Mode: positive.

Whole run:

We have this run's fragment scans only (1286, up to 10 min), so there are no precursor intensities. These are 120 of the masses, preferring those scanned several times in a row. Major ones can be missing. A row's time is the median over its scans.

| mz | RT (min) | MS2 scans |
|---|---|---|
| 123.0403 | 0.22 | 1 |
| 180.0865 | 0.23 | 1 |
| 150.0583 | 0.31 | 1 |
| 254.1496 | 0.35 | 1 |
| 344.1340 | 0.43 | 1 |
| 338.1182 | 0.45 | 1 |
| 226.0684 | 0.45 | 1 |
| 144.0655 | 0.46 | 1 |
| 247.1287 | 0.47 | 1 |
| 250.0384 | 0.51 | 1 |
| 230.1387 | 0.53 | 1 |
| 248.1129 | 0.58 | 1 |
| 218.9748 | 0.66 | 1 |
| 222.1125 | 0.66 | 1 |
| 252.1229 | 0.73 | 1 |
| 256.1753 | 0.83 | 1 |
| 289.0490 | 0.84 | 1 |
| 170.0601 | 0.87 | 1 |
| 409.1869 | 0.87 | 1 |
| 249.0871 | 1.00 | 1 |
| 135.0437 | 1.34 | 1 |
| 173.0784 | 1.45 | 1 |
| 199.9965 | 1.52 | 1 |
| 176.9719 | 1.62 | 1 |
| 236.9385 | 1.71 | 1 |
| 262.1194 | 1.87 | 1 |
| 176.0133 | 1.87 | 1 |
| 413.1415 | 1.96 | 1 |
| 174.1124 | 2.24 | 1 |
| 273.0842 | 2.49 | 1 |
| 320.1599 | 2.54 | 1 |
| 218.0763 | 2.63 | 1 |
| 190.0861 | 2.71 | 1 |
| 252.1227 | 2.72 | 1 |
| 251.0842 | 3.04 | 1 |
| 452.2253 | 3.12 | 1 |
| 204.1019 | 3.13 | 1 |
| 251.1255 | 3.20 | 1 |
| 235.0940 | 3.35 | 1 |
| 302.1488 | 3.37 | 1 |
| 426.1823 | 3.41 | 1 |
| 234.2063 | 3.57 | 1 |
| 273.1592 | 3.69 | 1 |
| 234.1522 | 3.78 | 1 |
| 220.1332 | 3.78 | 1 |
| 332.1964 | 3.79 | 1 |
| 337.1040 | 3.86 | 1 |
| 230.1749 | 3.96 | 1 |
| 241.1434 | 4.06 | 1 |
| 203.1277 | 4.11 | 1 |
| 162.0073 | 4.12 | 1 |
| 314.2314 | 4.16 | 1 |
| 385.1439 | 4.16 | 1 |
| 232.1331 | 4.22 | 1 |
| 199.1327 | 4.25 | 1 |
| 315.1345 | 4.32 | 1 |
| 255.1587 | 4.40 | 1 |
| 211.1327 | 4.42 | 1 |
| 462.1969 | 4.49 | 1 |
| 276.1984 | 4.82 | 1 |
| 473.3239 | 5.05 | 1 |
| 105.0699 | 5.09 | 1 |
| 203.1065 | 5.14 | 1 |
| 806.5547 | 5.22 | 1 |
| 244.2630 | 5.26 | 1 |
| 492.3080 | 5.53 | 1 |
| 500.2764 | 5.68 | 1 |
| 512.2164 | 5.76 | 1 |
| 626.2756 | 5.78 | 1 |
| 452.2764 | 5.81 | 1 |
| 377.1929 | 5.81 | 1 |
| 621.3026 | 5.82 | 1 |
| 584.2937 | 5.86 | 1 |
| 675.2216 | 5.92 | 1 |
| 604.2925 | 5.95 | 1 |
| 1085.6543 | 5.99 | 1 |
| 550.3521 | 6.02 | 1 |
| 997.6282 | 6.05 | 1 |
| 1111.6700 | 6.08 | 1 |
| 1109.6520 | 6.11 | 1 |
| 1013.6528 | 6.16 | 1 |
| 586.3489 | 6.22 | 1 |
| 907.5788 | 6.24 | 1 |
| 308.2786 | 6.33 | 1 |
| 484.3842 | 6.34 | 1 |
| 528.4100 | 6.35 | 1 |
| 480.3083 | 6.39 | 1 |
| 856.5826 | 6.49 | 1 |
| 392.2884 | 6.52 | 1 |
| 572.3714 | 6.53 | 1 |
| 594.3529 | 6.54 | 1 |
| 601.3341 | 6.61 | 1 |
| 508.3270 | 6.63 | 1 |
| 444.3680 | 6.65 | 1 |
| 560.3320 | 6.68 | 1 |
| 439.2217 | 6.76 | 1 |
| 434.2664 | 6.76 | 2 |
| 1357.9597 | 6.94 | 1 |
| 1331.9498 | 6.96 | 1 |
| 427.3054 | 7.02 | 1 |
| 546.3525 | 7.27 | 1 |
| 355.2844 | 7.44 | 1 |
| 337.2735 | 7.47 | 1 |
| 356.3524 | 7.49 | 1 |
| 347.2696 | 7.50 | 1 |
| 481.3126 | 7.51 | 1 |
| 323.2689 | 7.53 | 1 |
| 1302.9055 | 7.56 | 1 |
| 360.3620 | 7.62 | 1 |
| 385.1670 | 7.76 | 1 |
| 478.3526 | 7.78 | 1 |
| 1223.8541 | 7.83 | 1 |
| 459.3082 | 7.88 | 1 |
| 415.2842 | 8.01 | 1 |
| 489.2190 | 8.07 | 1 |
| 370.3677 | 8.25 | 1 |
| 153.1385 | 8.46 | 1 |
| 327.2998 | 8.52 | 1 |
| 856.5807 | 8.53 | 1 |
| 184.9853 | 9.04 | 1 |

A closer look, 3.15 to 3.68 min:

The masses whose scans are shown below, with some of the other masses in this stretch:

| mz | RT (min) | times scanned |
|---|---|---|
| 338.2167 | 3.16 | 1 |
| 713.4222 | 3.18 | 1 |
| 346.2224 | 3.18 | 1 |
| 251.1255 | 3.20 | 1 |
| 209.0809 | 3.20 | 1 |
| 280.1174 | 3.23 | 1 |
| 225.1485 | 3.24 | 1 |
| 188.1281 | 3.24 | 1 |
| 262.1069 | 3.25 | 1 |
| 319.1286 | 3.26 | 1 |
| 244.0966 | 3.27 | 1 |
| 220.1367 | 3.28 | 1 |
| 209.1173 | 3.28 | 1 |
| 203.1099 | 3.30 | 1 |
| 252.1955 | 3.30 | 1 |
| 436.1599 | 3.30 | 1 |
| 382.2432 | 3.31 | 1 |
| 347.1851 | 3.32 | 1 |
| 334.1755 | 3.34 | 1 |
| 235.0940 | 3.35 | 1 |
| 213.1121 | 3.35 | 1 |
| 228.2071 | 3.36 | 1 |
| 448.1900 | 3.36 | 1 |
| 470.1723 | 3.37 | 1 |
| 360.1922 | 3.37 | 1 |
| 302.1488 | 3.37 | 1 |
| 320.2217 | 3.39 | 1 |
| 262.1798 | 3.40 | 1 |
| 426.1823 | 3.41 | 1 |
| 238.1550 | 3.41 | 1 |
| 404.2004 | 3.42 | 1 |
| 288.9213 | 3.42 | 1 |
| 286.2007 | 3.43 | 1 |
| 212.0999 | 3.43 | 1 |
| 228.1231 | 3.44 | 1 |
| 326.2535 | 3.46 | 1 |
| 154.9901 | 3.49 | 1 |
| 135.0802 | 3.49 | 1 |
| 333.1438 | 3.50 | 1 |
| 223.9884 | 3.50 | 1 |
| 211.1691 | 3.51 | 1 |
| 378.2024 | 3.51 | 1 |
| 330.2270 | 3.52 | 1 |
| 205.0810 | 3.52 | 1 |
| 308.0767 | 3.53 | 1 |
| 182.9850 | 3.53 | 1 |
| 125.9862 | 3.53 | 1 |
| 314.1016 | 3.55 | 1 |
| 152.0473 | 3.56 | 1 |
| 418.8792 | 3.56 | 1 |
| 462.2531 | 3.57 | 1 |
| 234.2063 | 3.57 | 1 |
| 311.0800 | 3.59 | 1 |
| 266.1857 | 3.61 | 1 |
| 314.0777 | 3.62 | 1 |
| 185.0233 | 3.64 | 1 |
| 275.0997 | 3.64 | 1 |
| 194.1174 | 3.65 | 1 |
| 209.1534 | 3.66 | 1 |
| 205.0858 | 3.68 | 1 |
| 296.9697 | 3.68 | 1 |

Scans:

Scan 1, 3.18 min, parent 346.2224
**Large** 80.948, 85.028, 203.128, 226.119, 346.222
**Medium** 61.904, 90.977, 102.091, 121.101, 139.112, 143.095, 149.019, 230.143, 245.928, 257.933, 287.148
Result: Losses from the precursor: C3H9N to 287.148. Ion formula probably C17H32NO6+. A better scan would help confirm this. Confidence 0.90.

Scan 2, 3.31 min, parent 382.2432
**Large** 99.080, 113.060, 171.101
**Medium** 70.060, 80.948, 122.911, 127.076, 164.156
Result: Candidate ion formulas, none certain: C17H36NO8+ 0.77. Top candidate: [M+NH4]+ of C17H32O8. If C17H36NO8+: fragments: 171.101 C9H15O3+, 113.060 C6H9O2+, 99.080 C6H11O+. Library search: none.

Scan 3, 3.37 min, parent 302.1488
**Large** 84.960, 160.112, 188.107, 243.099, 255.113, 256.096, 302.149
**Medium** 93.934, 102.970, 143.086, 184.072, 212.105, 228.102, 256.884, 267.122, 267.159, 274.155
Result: Losses from the precursor: CO to 274.155. By mass alone: 160.112 C11H14N+, 143.086 C11H11+. Candidate ion formulas, none certain: C16H20N3O3+ 0.35. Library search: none.

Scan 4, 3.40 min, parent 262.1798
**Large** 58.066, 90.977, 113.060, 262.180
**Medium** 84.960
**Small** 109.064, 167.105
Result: By mass alone: 113.060 C6H9O2+, 58.066 C3H8N+. No formula scored well. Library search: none.

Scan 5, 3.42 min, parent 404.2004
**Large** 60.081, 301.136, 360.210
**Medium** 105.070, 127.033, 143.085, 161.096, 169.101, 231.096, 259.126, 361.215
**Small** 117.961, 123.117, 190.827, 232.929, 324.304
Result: Losses from the precursor: CO2 to 360.210. Candidate ion formulas, none certain: C21H30N3O3S+ 0.75. Top candidate: [M+H]+ of C21H29N3O3S. If C21H30N3O3S+: fragment formulas: 360.210 C20H30N3OS+, 301.136 C17H21N2OS+, 161.096 C11H13O+, 127.033 C5H7N2S+, 105.070 C8H9+, 60.081 C3H10N+. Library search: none.

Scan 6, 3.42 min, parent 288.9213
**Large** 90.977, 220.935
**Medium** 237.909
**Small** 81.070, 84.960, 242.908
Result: Likely inorganic or metal-containing ion. Confidence 0.80.

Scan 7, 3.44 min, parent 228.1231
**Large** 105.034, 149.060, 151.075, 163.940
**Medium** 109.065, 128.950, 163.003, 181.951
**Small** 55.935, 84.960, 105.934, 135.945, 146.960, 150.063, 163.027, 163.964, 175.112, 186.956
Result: Fragment formulas: 151.075 C9H11O2+, 149.060 C9H9O2+, 109.065 C7H9O+, 105.034 C7H5O+. Likely 2-(2-Hydroxyethoxy)ethyl benzoate, O=C(OCCOCCO)c1ccccc1 (C11H14O4, [M+NH4]+). Confidence 0.76. Class: Benzene and substituted derivatives.
Structure candidates for C11H14O4 [M+NH4]+, most likely first:
2-(2-Hydroxyethoxy)ethyl benzoate, O=C(OCCOCCO)c1ccccc1 (0.76)
not listed (0.24)

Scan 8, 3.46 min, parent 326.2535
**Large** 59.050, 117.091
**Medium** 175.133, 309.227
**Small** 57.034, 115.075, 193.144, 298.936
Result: Losses from the precursor: NH3 to 309.227. Assigned product ions: 309.227 C15H33O6+, 175.133 C9H19O3+, 117.091 C6H13O2+, 59.050 C3H7O+. Likely PPG (5), CC(O)COC(C)COC(C)COC(C)COC(C)CO (C15H32O6, [M+NH4]+). Confidence 0.71. Class: Organooxygen compounds.
Structure candidates for C15H32O6 [M+NH4]+, most likely first:
PPG (5), CC(O)COC(C)COC(C)COC(C)COC(C)CO (0.71)
OCCCOCCCOCCCOCCCOCCCO (0.09)
CC(O)COCC(C)OC(C)COCC(C)OC(C)CO (0.03)
not listed (0.17)

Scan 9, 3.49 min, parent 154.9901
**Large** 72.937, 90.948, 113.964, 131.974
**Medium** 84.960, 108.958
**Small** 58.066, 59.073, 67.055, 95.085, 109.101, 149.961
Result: Likely inorganic or metal-containing ion. Confidence 0.80.

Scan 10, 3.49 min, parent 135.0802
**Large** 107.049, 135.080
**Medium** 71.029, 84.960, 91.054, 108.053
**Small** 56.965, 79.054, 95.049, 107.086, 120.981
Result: Losses from the precursor: C2H4 to 107.049. Ion formula probably C9H11O+. The call may need more than this one scan. Confidence 0.61.

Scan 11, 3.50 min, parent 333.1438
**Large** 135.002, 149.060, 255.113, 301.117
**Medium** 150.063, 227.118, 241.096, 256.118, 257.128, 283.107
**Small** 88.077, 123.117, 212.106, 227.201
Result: Losses from the precursor: CH4O to 301.117. Fragments: 301.117 C16H17N2O4+, 283.107 C16H15N2O3+, 255.113 C15H15N2O2+, 149.060 C9H9O2+. C17H21N2O5+; most likely C17H20N2O5 as [M+H]+. No structure assigned. Confidence 0.82.

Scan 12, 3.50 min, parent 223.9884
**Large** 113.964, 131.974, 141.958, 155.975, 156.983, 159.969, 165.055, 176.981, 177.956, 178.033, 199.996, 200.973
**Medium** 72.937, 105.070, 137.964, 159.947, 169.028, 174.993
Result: Likely inorganic or metal-containing ion. Confidence 0.80.

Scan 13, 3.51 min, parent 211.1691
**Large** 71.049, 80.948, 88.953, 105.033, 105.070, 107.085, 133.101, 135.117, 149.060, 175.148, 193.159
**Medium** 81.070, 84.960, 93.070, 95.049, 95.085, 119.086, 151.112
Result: Losses from the precursor: H2O to 193.159, 2 H2O to 175.148. Assigned ions: 175.148 C13H19+, 107.085 C8H11+. C13H23O2+; most likely C13H22O2 as [M+H]+. No structure assigned. Confidence 0.87.

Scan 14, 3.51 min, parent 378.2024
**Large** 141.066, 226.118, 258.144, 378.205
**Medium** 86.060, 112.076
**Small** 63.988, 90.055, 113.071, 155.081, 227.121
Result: Candidate ion formulas, none certain: C19H28N3O5+ 0.75. Top candidate: [M+H]+ of C19H27N3O5. If C19H28N3O5+: assigned ions: 258.144 C11H20N3O4+, 226.118 C10H16N3O3+, 141.066 C6H9N2O2+. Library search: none.

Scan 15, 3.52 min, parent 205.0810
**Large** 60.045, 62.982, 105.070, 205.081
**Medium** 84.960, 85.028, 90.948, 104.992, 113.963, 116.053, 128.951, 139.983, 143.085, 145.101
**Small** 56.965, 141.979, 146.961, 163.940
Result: By mass alone: 145.101 C11H13+, 143.085 C11H11+, 105.070 C8H9+, 85.028 C4H5O2+, 60.045 C2H6NO+. No formula scored well. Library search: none.

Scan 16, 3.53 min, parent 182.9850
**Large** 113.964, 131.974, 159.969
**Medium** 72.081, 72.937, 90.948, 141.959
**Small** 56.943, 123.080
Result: Likely inorganic or metal-containing ion. Confidence 0.80.

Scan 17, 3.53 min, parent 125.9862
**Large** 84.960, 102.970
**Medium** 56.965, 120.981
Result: Probably not a sample metabolite as such: calcium adduct ion, CaC3H4NO2+. Confidence 0.65.

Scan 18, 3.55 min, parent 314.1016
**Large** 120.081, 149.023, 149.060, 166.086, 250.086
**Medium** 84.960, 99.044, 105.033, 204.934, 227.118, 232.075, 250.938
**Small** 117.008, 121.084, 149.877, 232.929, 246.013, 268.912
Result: Losses from the precursor: CH2O2 + H2O to 250.086. Assigned product ions: 166.086 C9H12NO2+, 149.060 C9H9O2+, 149.023 C8H5O3+, 120.081 C8H10N+. Likely 2-[(1-carboxy-2-phenylethyl)carbamoyl]benzoic acid, O=C(O)c1ccccc1C(=O)NC(Cc1ccccc1)C(=O)O (C17H15NO5, [M+H]+). Confidence 0.76. Class: Carboxylic acids and derivatives.
Structure candidates for C17H15NO5 [M+H]+, most likely first:
2-[(1-carboxy-2-phenylethyl)carbamoyl]benzoic acid, O=C(O)c1ccccc1C(=O)NC(Cc1ccccc1)C(=O)O (0.76)
not listed (0.24)

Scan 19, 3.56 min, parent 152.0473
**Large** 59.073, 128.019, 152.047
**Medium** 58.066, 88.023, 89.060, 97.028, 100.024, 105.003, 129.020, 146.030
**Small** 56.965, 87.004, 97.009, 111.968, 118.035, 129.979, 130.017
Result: By mass alone: 97.028 C5H5O2+, 89.060 C4H9O2+, 58.066 C3H8N+. Possible markers: 89.060 (polyethylene glycol unit). No formula scored well. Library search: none.

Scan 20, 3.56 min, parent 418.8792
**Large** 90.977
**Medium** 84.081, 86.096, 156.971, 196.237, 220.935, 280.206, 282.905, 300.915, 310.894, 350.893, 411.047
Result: Likely inorganic or metal-containing ion. Confidence 0.80.

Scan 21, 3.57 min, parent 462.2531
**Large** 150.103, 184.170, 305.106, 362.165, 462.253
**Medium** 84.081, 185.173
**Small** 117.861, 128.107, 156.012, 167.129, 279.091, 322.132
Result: Candidate ion formulas, none certain: C31H32N3O+ 0.53; C23H36N5O3S+ 0.08. Top candidate: [M+H]+ of C31H31N3O. If C31H32N3O+: fragments: 362.165 C25H20N3+, 305.106 C22H13N2+, 184.170 C11H22NO+, 150.103 C8H12N3+. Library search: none.

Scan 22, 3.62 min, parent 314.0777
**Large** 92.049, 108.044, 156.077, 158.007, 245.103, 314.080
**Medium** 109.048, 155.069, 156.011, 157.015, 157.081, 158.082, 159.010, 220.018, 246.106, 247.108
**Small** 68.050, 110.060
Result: By mass alone: 158.082 C7H12NO3+, 156.077 C6H10N3O2+, 108.044 C6H6NO+, 92.049 C6H6N+. No formula scored well. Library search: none.

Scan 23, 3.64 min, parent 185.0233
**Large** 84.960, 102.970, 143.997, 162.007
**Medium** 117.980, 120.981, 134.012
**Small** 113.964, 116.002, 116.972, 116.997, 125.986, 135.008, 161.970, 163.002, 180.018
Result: Probably not a sample metabolite as such: calcium adduct ion, CaC5H9N2O3+. Confidence 0.93.

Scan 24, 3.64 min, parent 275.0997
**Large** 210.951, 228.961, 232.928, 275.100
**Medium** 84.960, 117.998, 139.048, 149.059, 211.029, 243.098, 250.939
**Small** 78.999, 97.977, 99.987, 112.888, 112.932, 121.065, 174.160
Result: By mass alone: 121.065 C8H9O+. No formula scored well. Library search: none.

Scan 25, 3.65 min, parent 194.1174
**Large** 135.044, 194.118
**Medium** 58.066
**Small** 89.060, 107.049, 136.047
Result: Losses from the precursor: C3H9N to 135.044. Assigned product ions: 135.044 C8H7O2+, 58.066 C3H8N+. [M]+ of C11H16NO2; best candidate, uncertain: (4-carboxyphenyl)methyl-trimethylazanium, C[N+](C)(C)Cc1ccc(C(=O)O)cc1. Confidence 0.58.
Structure candidates for C11H16NO2 [M]+, most likely first:
(4-carboxyphenyl)methyl-trimethylazanium, C[N+](C)(C)Cc1ccc(C(=O)O)cc1 (0.58)
(3-carboxyphenyl)methyl-trimethylazanium, C[N+](C)(C)Cc1cccc(C(=O)O)c1 (0.06)
not listed (0.36)

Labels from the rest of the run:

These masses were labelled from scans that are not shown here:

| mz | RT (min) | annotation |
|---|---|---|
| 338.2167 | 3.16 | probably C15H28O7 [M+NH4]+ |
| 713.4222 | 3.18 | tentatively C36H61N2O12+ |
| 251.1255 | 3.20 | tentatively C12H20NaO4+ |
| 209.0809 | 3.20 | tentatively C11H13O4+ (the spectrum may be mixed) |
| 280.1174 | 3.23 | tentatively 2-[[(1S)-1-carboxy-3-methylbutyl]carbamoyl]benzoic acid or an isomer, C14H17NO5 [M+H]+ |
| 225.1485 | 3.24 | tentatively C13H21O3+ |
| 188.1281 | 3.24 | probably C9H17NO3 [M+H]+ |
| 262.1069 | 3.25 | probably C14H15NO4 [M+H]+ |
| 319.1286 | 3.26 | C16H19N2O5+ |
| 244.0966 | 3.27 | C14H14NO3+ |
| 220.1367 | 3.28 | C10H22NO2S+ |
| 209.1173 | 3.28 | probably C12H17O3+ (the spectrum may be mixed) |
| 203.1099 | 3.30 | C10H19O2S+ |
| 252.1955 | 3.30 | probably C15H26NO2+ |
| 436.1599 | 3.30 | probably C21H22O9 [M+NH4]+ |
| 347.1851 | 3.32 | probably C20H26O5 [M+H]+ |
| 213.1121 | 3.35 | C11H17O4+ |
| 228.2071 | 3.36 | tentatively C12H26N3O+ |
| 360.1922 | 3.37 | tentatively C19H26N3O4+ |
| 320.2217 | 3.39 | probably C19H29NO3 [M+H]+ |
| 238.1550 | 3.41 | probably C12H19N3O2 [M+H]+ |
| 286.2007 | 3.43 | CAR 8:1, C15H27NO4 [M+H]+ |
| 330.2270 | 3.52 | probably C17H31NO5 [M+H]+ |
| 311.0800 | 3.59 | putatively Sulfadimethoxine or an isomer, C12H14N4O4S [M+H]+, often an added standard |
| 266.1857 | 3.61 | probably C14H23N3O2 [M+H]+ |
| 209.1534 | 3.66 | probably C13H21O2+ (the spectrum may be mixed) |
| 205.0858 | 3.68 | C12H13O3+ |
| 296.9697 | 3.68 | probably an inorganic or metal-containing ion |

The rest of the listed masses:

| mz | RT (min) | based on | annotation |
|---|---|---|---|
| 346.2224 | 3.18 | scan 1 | tentatively C17H32NO6+ |
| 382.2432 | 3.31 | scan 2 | unassigned |
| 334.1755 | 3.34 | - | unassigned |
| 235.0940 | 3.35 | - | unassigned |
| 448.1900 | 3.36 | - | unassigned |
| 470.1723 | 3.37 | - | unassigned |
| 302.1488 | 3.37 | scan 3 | unassigned |
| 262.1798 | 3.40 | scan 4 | unassigned |
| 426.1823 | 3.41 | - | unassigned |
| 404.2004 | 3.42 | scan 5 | unassigned |
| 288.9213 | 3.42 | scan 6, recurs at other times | probably an inorganic or metal-containing ion (perhaps background, or a peak's tail) |
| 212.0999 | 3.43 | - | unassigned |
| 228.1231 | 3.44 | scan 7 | likely 2-(2-Hydroxyethoxy)ethyl benzoate, C11H14O4 [M+NH4]+, usually a lab contaminant |
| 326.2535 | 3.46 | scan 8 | likely PPG (5), C15H32O6 [M+NH4]+, usually a lab contaminant |
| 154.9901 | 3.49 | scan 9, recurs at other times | probably an inorganic or metal-containing ion (perhaps background, or a peak's tail) |
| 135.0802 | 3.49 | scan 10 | tentatively C9H11O+ |
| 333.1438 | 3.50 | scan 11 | probably C17H20N2O5 [M+H]+ |
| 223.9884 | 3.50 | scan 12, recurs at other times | probably an inorganic or metal-containing ion (perhaps background, or a peak's tail) |
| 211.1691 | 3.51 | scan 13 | probably C13H22O2 [M+H]+ |
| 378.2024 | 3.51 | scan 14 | unassigned |
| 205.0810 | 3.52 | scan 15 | unassigned |
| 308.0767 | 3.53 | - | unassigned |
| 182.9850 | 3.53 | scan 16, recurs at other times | probably an inorganic or metal-containing ion (perhaps background, or a peak's tail) |
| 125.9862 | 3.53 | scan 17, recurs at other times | probably a calcium adduct ion (perhaps background, or a peak's tail) |
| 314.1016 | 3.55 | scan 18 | likely 2-[(1-carboxy-2-phenylethyl)carbamoyl]benzoic acid, C17H15NO5 [M+H]+ |
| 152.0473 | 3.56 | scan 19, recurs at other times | unassigned (perhaps background, or a peak's tail) |
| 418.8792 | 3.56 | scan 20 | probably an inorganic or metal-containing ion |
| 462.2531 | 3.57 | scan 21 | unassigned |
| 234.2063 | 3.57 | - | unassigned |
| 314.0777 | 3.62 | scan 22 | unassigned |
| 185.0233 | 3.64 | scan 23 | probably a calcium adduct ion |
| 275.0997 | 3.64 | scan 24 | unassigned |
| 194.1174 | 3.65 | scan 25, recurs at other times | tentatively (4-carboxyphenyl)methyl-trimethylazanium, C11H16NO2 [M]+, usually a lab contaminant (perhaps background, or a peak's tail) |